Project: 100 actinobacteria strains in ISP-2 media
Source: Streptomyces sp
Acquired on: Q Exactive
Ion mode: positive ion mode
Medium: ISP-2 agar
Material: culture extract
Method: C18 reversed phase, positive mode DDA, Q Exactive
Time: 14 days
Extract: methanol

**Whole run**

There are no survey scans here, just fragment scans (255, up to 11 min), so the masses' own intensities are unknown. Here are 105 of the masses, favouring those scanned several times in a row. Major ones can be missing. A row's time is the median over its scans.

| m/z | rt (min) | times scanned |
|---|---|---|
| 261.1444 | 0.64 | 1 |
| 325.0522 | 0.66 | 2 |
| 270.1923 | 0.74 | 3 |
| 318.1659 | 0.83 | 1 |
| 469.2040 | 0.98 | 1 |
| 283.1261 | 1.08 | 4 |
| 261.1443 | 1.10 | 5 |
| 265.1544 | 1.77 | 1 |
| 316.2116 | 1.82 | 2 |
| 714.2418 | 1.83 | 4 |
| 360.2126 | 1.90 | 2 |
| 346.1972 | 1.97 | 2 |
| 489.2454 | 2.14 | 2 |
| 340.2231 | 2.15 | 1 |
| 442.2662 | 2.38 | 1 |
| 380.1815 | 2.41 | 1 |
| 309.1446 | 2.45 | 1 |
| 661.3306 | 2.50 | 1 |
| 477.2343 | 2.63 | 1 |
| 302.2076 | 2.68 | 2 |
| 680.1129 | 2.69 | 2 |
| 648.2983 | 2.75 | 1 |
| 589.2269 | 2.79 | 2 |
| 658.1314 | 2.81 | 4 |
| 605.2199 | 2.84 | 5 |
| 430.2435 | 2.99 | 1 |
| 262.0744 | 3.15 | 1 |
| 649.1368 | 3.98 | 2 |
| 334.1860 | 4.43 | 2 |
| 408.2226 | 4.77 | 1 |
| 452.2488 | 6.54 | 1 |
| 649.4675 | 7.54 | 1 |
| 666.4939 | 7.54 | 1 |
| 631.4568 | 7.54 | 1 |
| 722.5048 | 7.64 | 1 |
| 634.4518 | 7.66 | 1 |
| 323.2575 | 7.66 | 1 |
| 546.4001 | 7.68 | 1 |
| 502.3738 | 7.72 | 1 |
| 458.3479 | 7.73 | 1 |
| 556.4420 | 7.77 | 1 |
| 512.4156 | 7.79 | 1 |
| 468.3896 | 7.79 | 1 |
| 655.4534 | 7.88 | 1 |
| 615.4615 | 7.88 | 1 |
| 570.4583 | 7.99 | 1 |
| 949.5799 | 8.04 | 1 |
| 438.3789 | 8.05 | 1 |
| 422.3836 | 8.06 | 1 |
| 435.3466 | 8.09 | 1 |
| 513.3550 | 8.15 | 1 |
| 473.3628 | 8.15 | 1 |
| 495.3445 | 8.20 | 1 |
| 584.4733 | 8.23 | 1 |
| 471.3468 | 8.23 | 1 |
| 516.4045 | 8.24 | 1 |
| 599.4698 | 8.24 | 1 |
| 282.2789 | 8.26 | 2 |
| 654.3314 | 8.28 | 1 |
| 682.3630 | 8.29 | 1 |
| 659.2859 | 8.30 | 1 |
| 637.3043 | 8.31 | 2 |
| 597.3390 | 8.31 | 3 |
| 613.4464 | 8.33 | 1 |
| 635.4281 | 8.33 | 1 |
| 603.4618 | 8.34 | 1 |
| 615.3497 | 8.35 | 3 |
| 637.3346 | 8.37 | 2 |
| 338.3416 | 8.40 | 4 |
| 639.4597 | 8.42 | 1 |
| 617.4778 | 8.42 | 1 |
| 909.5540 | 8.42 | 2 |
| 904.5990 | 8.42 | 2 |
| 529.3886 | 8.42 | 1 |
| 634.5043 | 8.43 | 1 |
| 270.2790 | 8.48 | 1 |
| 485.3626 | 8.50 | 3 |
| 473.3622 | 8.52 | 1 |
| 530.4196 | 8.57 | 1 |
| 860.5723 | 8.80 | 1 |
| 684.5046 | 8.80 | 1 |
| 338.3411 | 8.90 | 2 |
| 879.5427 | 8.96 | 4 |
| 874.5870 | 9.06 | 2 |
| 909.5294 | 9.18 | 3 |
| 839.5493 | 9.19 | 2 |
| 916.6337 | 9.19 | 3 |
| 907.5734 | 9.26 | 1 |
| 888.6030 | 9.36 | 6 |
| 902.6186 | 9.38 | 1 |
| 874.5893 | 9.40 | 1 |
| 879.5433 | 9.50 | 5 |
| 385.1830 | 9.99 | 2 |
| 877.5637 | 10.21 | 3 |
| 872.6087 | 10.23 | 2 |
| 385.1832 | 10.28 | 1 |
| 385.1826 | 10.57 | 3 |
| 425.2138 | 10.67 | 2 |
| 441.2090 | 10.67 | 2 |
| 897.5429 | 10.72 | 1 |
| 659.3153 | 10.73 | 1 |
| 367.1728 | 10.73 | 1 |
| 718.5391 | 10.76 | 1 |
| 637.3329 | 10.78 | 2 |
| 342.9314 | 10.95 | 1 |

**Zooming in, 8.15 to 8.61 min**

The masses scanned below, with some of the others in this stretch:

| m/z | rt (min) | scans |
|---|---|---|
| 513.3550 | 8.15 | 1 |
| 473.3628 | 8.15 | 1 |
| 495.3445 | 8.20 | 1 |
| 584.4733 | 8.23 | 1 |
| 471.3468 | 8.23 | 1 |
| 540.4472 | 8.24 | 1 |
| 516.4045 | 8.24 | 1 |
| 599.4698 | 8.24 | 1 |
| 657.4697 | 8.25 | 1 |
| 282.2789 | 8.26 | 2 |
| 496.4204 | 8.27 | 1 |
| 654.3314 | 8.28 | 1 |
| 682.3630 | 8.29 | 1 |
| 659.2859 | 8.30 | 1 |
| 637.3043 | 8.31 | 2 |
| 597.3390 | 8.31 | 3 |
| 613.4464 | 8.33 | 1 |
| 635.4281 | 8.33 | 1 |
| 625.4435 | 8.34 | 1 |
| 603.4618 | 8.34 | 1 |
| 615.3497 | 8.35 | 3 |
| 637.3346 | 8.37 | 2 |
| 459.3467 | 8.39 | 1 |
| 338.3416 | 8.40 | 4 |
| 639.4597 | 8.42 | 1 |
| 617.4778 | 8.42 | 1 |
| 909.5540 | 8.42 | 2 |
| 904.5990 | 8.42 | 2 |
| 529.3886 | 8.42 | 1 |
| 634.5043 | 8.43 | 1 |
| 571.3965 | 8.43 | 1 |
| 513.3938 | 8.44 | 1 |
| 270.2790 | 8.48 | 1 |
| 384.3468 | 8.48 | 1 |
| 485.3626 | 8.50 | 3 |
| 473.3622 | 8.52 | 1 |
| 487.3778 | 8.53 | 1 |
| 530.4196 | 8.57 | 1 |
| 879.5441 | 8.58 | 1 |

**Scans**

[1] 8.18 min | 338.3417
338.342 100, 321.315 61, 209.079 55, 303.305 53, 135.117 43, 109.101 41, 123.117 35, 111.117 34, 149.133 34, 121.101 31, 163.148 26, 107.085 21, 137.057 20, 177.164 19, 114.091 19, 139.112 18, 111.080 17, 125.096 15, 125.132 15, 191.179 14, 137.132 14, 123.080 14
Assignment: A weak lead: FA 22:1 amide, C22H43NO, [M+H]+.
Peaks:
107.085 C8H11+
109.101 C8H13+
111.080 C7H11O+
111.117 C8H15+
114.091 C6H12NO+
121.101 C9H13+
123.117 C9H15+
125.096 C8H13O+
125.132 C9H17+
135.117 C10H15+
137.132 C10H17+
139.112 C9H15O+ loss of C13H29N
149.133 C11H17+
163.148 C12H19+
177.164 C13H21+
303.305 C22H39+ loss of H2O + NH3
321.315 C22H41O+ loss of NH3
338.342 C22H44NO+ (precursor)

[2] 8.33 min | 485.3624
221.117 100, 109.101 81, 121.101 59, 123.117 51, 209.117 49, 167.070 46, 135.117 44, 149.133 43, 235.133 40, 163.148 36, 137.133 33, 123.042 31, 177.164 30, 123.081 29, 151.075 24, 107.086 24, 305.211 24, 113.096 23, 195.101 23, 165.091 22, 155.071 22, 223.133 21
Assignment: Composition C31H49O4+; not identified further. Likely class: Prenol lipids.
Peaks:
107.086 C8H11+
109.101 C8H13+
113.096 C7H13O+
121.101 C9H13+
123.117 C9H15+
135.117 C10H15+
137.133 C10H17+
149.133 C11H17+
151.075 C9H11O2+
155.071 C8H11O3+
163.148 C12H19+
165.091 C10H13O2+
167.070 C9H11O3+
177.164 C13H21+
195.101 C11H15O3+
209.117 C12H17O3+
221.117 C13H17O3+
223.133 C13H19O3+
235.133 C14H19O3+
305.211 C19H29O3+ loss of C12H20O

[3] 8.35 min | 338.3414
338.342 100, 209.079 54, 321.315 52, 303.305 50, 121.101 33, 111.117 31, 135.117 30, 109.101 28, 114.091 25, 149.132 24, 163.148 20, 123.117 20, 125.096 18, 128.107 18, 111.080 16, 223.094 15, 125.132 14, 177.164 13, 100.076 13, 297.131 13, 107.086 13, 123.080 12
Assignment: A weak lead: FA 22:1 amide, C22H43NO, [M+H]+.
Peaks:
100.076 C5H10NO+
107.086 C8H11+
109.101 C8H13+
111.080 C7H11O+
111.117 C8H15+
114.091 C6H12NO+
121.101 C9H13+
123.117 C9H15+
125.096 C8H13O+
125.132 C9H17+
128.107 C7H14NO+
135.117 C10H15+
149.132 C11H17+
163.148 C12H19+
177.164 C13H21+
303.305 C22H39+ loss of H2O + NH3
321.315 C22H41O+ loss of NH3
338.342 C22H44NO+ (precursor)

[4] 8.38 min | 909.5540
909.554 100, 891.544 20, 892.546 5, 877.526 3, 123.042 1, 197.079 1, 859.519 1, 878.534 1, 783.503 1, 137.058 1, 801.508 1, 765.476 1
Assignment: Ion C47H82NaO15+, likely [M+Na]+ of C47H82O15; structure open. This ion alone may not settle the call.
Peaks:
123.042 C5H8NaO2+
197.079 C8H14NaO4+
877.526 C46H78NaO14+ loss of CH4O
891.544 C47H80NaO14+ loss of H2O
909.554 C47H82NaO15+ (precursor)

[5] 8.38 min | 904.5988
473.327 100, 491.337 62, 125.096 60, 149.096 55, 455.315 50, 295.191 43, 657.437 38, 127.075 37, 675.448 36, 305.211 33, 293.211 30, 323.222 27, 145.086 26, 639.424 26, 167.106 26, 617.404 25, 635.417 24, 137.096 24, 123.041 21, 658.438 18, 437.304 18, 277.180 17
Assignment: Appears at about the same time as scan 4, and the two masses fit one molecule, C47H82O15, as [M+Na]+ there and [M+NH4]+ here. That would make the ion C47H86NO15+.
Peaks:
125.096 C8H13O+
127.075 C7H11O2+
137.096 C9H13O+
145.086 C7H13O3+
149.096 C10H13O+
167.106 C10H15O2+
277.180 C17H25O3+
293.211 C18H29O3+
295.191 C17H27O4+
305.211 C19H29O3+
323.222 C19H31O4+
437.304 C29H41O3+
455.315 C29H43O4+
473.327 C29H45O5+
491.337 C29H47O6+

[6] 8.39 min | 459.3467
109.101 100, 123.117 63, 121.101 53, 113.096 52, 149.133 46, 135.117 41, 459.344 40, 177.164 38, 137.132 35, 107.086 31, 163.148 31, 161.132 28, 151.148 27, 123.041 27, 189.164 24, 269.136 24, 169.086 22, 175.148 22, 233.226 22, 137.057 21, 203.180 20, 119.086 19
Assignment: Composition C29H47O4+; not identified further.
Peaks:
107.086 C8H11+
109.101 C8H13+
113.096 C7H13O+
119.086 C9H11+
121.101 C9H13+
123.117 C9H15+
135.117 C10H15+
137.132 C10H17+
149.133 C11H17+
151.148 C11H19+
161.132 C12H17+
163.148 C12H19+
169.086 C9H13O3+
175.148 C13H19+
177.164 C13H21+
189.164 C14H21+
203.180 C15H23+
233.226 C17H29+
459.344 C29H47O4+ (precursor)

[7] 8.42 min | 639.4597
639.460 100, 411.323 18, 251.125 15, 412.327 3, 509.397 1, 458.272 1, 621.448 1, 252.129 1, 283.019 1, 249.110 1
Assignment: Best ion formula, uncertain: C38H64NaO6+.
Peaks:
251.125 C12H20NaO4+
411.323 C26H44NaO2+
621.448 C38H62NaO5+ loss of H2O
639.460 C38H64NaO6+ (precursor)

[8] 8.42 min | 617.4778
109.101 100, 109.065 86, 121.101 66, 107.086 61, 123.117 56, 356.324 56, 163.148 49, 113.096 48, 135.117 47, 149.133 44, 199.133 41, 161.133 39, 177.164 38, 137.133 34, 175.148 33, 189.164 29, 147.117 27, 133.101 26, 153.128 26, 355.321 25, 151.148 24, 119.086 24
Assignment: Best ion formula, uncertain: C38H65O6+.
Peaks:
107.086 C8H11+
109.065 C7H9O+
109.101 C8H13+
113.096 C7H13O+
119.086 C9H11+
121.101 C9H13+
123.117 C9H15+
133.101 C10H13+
135.117 C10H15+
137.133 C10H17+
147.117 C11H15+
149.133 C11H17+
151.148 C11H19+
153.128 C10H17O+
161.133 C12H17+
163.148 C12H19+
175.148 C13H19+
177.164 C13H21+
189.164 C14H21+
199.133 C11H19O3+
355.321 C22H43O3+

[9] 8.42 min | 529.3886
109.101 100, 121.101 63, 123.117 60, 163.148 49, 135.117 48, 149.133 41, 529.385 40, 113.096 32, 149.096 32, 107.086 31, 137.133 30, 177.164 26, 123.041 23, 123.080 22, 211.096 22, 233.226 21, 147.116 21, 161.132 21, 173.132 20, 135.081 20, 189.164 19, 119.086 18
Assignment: Composition C33H53O5+; not identified further.
Peaks:
107.086 C8H11+
109.101 C8H13+
113.096 C7H13O+
119.086 C9H11+
121.101 C9H13+
123.117 C9H15+
135.081 C9H11O+
135.117 C10H15+
137.133 C10H17+
147.116 C11H15+
149.096 C10H13O+
149.133 C11H17+
161.132 C12H17+
163.148 C12H19+
173.132 C13H17+
177.164 C13H21+
189.164 C14H21+
211.096 C11H15O4+
233.226 C17H29+
529.385 C33H53O5+ (precursor)

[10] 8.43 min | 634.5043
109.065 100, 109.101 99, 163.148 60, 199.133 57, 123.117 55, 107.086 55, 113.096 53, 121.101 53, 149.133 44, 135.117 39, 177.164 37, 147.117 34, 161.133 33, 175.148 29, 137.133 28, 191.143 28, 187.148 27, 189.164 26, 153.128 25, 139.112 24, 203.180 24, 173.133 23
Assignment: Best ion formula, uncertain: C38H68NO6+.
Peaks:
107.086 C8H11+
109.065 C7H9O+
109.101 C8H13+
113.096 C7H13O+
121.101 C9H13+
123.117 C9H15+
135.117 C10H15+
137.133 C10H17+
139.112 C9H15O+
147.117 C11H15+
149.133 C11H17+
153.128 C10H17O+
161.133 C12H17+
163.148 C12H19+
173.133 C13H17+
175.148 C13H19+
177.164 C13H21+
187.148 C14H19+
189.164 C14H21+
191.143 C13H19O+
199.133 C11H19O3+
203.180 C15H23+

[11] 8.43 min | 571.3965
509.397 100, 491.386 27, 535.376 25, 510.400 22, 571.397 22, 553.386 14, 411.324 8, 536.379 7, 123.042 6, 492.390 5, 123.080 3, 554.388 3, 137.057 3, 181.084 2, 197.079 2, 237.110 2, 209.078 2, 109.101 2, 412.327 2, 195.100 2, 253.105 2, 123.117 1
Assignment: Precursor loses H2O to 553.386, 2 H2O to 535.376.

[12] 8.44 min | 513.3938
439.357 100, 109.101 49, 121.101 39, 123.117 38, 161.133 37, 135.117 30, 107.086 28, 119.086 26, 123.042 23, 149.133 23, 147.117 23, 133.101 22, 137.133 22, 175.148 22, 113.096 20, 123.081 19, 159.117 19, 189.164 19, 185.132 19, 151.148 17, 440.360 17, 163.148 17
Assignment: Composition C33H53O4+; not identified further.
Peaks:
107.086 C8H11+
109.101 C8H13+
113.096 C7H13O+
119.086 C9H11+
121.101 C9H13+
123.117 C9H15+
133.101 C10H13+
135.117 C10H15+
137.133 C10H17+
147.117 C11H15+
149.133 C11H17+
151.148 C11H19+
159.117 C12H15+
161.133 C12H17+
163.148 C12H19+
175.148 C13H19+
185.132 C14H17+
189.164 C14H21+
439.357 C30H47O2+ loss of C3H6O2

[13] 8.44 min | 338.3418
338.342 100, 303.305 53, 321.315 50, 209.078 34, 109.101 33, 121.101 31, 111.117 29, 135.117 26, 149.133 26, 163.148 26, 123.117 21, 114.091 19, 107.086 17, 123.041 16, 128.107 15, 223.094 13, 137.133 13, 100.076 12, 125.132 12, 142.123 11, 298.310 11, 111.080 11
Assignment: A weak lead: FA 22:1 amide, C22H43NO, [M+H]+.
Peaks:
100.076 C5H10NO+
107.086 C8H11+
109.101 C8H13+
111.080 C7H11O+
111.117 C8H15+
114.091 C6H12NO+
121.101 C9H13+
123.117 C9H15+
125.132 C9H17+
128.107 C7H14NO+
135.117 C10H15+
137.133 C10H17+
142.123 C8H16NO+ loss of C14H28
149.133 C11H17+
163.148 C12H19+
298.310 C19H40NO+ loss of C3H4
303.305 C22H39+ loss of H2O + NH3
321.315 C22H41O+ loss of NH3
338.342 C22H44NO+ (precursor)

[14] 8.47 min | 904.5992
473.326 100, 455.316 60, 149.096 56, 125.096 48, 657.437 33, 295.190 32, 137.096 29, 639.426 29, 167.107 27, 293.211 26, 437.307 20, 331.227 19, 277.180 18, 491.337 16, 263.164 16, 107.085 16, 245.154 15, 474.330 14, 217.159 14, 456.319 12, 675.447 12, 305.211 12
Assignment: Appears at about the same time as scan 4, and together they fit one molecule, C47H82O15, as [M+Na]+ there and [M+NH4]+ here. So this ion is probably C47H86NO15+.
Peaks:
107.085 C8H11+
125.096 C8H13O+
137.096 C9H13O+
149.096 C10H13O+
167.107 C10H15O2+
217.159 C15H21O+
245.154 C16H21O2+
263.164 C16H23O3+
277.180 C17H25O3+
293.211 C18H29O3+
295.190 C17H27O4+
305.211 C19H29O3+
331.227 C21H31O3+
437.307 C29H41O3+
455.316 C29H43O4+
473.326 C29H45O5+
491.337 C29H47O6+

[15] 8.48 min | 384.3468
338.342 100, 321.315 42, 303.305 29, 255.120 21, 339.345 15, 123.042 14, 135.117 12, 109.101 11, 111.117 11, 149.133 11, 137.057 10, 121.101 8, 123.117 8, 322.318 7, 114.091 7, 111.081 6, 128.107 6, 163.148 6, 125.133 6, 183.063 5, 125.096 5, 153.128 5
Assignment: Ion C23H46NO3+, likely [M+H]+ of C23H45NO3; structure open.
Peaks:
109.101 C8H13+
111.081 C7H11O+
111.117 C8H15+
114.091 C6H12NO+
121.101 C9H13+
123.117 C9H15+
125.096 C8H13O+
125.133 C9H17+
128.107 C7H14NO+
135.117 C10H15+
149.133 C11H17+
153.128 C10H17O+
163.148 C12H19+
303.305 C22H39+
321.315 C22H41O+ loss of CH5NO2
338.342 C22H44NO+ loss of CH2O2

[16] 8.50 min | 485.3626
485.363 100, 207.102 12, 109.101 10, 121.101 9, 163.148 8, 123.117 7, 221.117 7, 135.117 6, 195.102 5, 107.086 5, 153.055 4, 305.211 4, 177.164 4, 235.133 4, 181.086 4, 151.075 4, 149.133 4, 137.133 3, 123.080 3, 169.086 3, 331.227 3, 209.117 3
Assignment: Composition C31H49O4+; not identified further.
Peaks:
107.086 C8H11+
109.101 C8H13+
121.101 C9H13+
123.117 C9H15+
135.117 C10H15+
137.133 C10H17+
149.133 C11H17+
151.075 C9H11O2+
153.055 C8H9O3+
163.148 C12H19+
169.086 C9H13O3+
177.164 C13H21+
181.086 C10H13O3+
195.102 C11H15O3+
207.102 C12H15O3+
209.117 C12H17O3+
221.117 C13H17O3+
235.133 C14H19O3+
305.211 C19H29O3+ loss of C12H20O
331.227 C21H31O3+ loss of C10H18O
485.363 C31H49O4+ (precursor)

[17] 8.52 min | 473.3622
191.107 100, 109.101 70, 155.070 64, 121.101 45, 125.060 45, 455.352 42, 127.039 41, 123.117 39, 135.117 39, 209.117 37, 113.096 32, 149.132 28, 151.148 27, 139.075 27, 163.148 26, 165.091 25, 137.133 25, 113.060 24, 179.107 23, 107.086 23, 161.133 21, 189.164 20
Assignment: Composition C30H49O4+; not identified further.
Peaks:
107.086 C8H11+
109.101 C8H13+
113.060 C6H9O2+
113.096 C7H13O+
121.101 C9H13+
123.117 C9H15+
125.060 C7H9O2+
127.039 C6H7O3+
135.117 C10H15+
137.133 C10H17+
139.075 C8H11O2+
149.132 C11H17+
151.148 C11H19+
155.070 C8H11O3+
161.133 C12H17+
163.148 C12H19+
165.091 C10H13O2+
179.107 C11H15O2+
189.164 C14H21+
191.107 C12H15O2+
209.117 C12H17O3+
455.352 C30H47O3+ loss of H2O

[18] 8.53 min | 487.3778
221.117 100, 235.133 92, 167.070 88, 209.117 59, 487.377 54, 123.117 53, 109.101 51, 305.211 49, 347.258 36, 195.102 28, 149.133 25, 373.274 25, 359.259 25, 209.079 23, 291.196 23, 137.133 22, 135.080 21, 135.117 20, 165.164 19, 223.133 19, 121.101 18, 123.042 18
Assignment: Best ion formula, uncertain: C31H51O4+.
Peaks:
109.101 C8H13+
121.101 C9H13+
123.117 C9H15+
135.080 C9H11O+
135.117 C10H15+
137.133 C10H17+
149.133 C11H17+
165.164 C12H21+
167.070 C9H11O3+
195.102 C11H15O3+
209.117 C12H17O3+
221.117 C13H17O3+
223.133 C13H19O3+
235.133 C14H19O3+
291.196 C18H27O3+ loss of C13H24O
305.211 C19H29O3+ loss of C12H22O
347.258 C22H35O3+ loss of C9H16O
359.259 C23H35O3+ loss of C8H16O
373.274 C24H37O3+ loss of C7H14O
487.377 C31H51O4+ (precursor)

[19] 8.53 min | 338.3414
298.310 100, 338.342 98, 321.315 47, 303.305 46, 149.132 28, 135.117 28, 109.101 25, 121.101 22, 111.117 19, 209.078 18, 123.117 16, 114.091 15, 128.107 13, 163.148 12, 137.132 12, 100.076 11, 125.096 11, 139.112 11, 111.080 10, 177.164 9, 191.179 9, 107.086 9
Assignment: Composition C22H44NO+; not identified further.
Peaks:
100.076 C5H10NO+
107.086 C8H11+
109.101 C8H13+
111.080 C7H11O+
111.117 C8H15+
114.091 C6H12NO+
121.101 C9H13+
123.117 C9H15+
125.096 C8H13O+
128.107 C7H14NO+
135.117 C10H15+
137.132 C10H17+
139.112 C9H15O+ loss of C13H29N
149.132 C11H17+
163.148 C12H19+
177.164 C13H21+
298.310 C19H40NO+ loss of C3H4
303.305 C22H39+ loss of H2O + NH3
321.315 C22H41O+ loss of NH3
338.342 C22H44NO+ (precursor)

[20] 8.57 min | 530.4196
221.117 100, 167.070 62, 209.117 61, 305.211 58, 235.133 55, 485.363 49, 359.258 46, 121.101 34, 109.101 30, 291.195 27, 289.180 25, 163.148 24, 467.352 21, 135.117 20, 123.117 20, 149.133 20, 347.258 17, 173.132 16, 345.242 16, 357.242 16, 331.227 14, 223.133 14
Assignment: Best ion formula, uncertain: C33H56NO4+.
Peaks:
109.101 C8H13+
121.101 C9H13+
123.117 C9H15+
135.117 C10H15+
149.133 C11H17+
163.148 C12H19+
167.070 C9H11O3+
173.132 C13H17+
209.117 C12H17O3+
221.117 C13H17O3+
223.133 C13H19O3+
235.133 C14H19O3+
289.180 C18H25O3+
291.195 C18H27O3+
305.211 C19H29O3+
331.227 C21H31O3+ loss of C12H25NO
345.242 C22H33O3+ loss of C11H23NO
347.258 C22H35O3+ loss of C11H21NO
357.242 C23H33O3+ loss of C10H23NO
359.258 C23H35O3+ loss of C10H21NO
467.352 C31H47O3+
485.363 C31H49O4+ loss of C2H7N

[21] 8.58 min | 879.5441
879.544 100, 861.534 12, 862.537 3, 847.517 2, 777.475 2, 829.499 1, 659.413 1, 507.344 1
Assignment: Ion C46H80NaO14+, likely [M+Na]+ of C46H80O14; structure open.
Peaks:
507.344 C31H48NaO4+
659.413 C36H60NaO9+
847.517 C45H76NaO13+ loss of CH4O
861.534 C46H78NaO13+ loss of H2O
879.544 C46H80NaO14+ (precursor)

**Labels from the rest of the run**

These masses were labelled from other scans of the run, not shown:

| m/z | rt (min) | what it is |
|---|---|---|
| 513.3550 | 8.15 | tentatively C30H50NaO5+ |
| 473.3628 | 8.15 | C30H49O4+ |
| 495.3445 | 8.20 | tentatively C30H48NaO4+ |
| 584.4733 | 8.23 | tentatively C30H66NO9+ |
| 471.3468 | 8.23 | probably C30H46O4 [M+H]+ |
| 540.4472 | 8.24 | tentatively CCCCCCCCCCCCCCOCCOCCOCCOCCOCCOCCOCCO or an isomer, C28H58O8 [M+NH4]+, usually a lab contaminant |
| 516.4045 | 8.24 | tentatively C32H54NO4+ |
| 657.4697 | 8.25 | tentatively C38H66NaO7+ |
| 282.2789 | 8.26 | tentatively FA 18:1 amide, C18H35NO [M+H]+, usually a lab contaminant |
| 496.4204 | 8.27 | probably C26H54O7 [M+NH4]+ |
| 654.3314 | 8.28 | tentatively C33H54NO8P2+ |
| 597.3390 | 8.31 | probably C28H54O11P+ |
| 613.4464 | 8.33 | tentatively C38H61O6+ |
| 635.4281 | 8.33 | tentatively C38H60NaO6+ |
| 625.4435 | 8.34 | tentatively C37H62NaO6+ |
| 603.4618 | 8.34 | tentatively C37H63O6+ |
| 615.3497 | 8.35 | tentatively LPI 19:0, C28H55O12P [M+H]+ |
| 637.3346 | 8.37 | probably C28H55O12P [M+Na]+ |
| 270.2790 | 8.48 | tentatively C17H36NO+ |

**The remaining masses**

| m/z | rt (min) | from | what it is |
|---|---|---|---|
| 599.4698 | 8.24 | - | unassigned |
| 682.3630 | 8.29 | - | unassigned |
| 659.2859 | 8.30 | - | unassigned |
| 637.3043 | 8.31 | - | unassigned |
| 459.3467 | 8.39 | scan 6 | C29H47O4+ |
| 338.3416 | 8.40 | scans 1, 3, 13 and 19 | tentatively FA 22:1 amide, C22H43NO [M+H]+, usually a lab contaminant |
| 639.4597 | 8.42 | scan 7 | tentatively C38H64NaO6+ |
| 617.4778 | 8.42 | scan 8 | tentatively C38H65O6+ |
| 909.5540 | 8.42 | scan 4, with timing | probably [M+Na]+ of the molecule that gives 904.5990 (C47H82O15) |
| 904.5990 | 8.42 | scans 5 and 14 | probably C47H82O15 [M+NH4]+ |
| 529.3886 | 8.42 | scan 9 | C33H53O5+ |
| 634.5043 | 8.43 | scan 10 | tentatively C38H68NO6+ |
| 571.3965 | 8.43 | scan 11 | unassigned |
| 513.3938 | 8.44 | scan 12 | C33H53O4+ |
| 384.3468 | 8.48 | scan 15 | probably C23H45NO3 [M+H]+ |
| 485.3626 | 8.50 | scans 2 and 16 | C31H49O4+ |
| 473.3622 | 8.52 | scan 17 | C30H49O4+ |
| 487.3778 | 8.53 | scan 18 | tentatively C31H51O4+ |
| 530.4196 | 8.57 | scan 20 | tentatively C33H56NO4+ |
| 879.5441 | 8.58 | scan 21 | probably C46H80O14 [M+Na]+ |

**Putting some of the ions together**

- At 8.42 min, 2 masses probably come from one molecule, C47H82O15: 904.5990 [M+NH4]+ and 909.5540 [M+Na]+.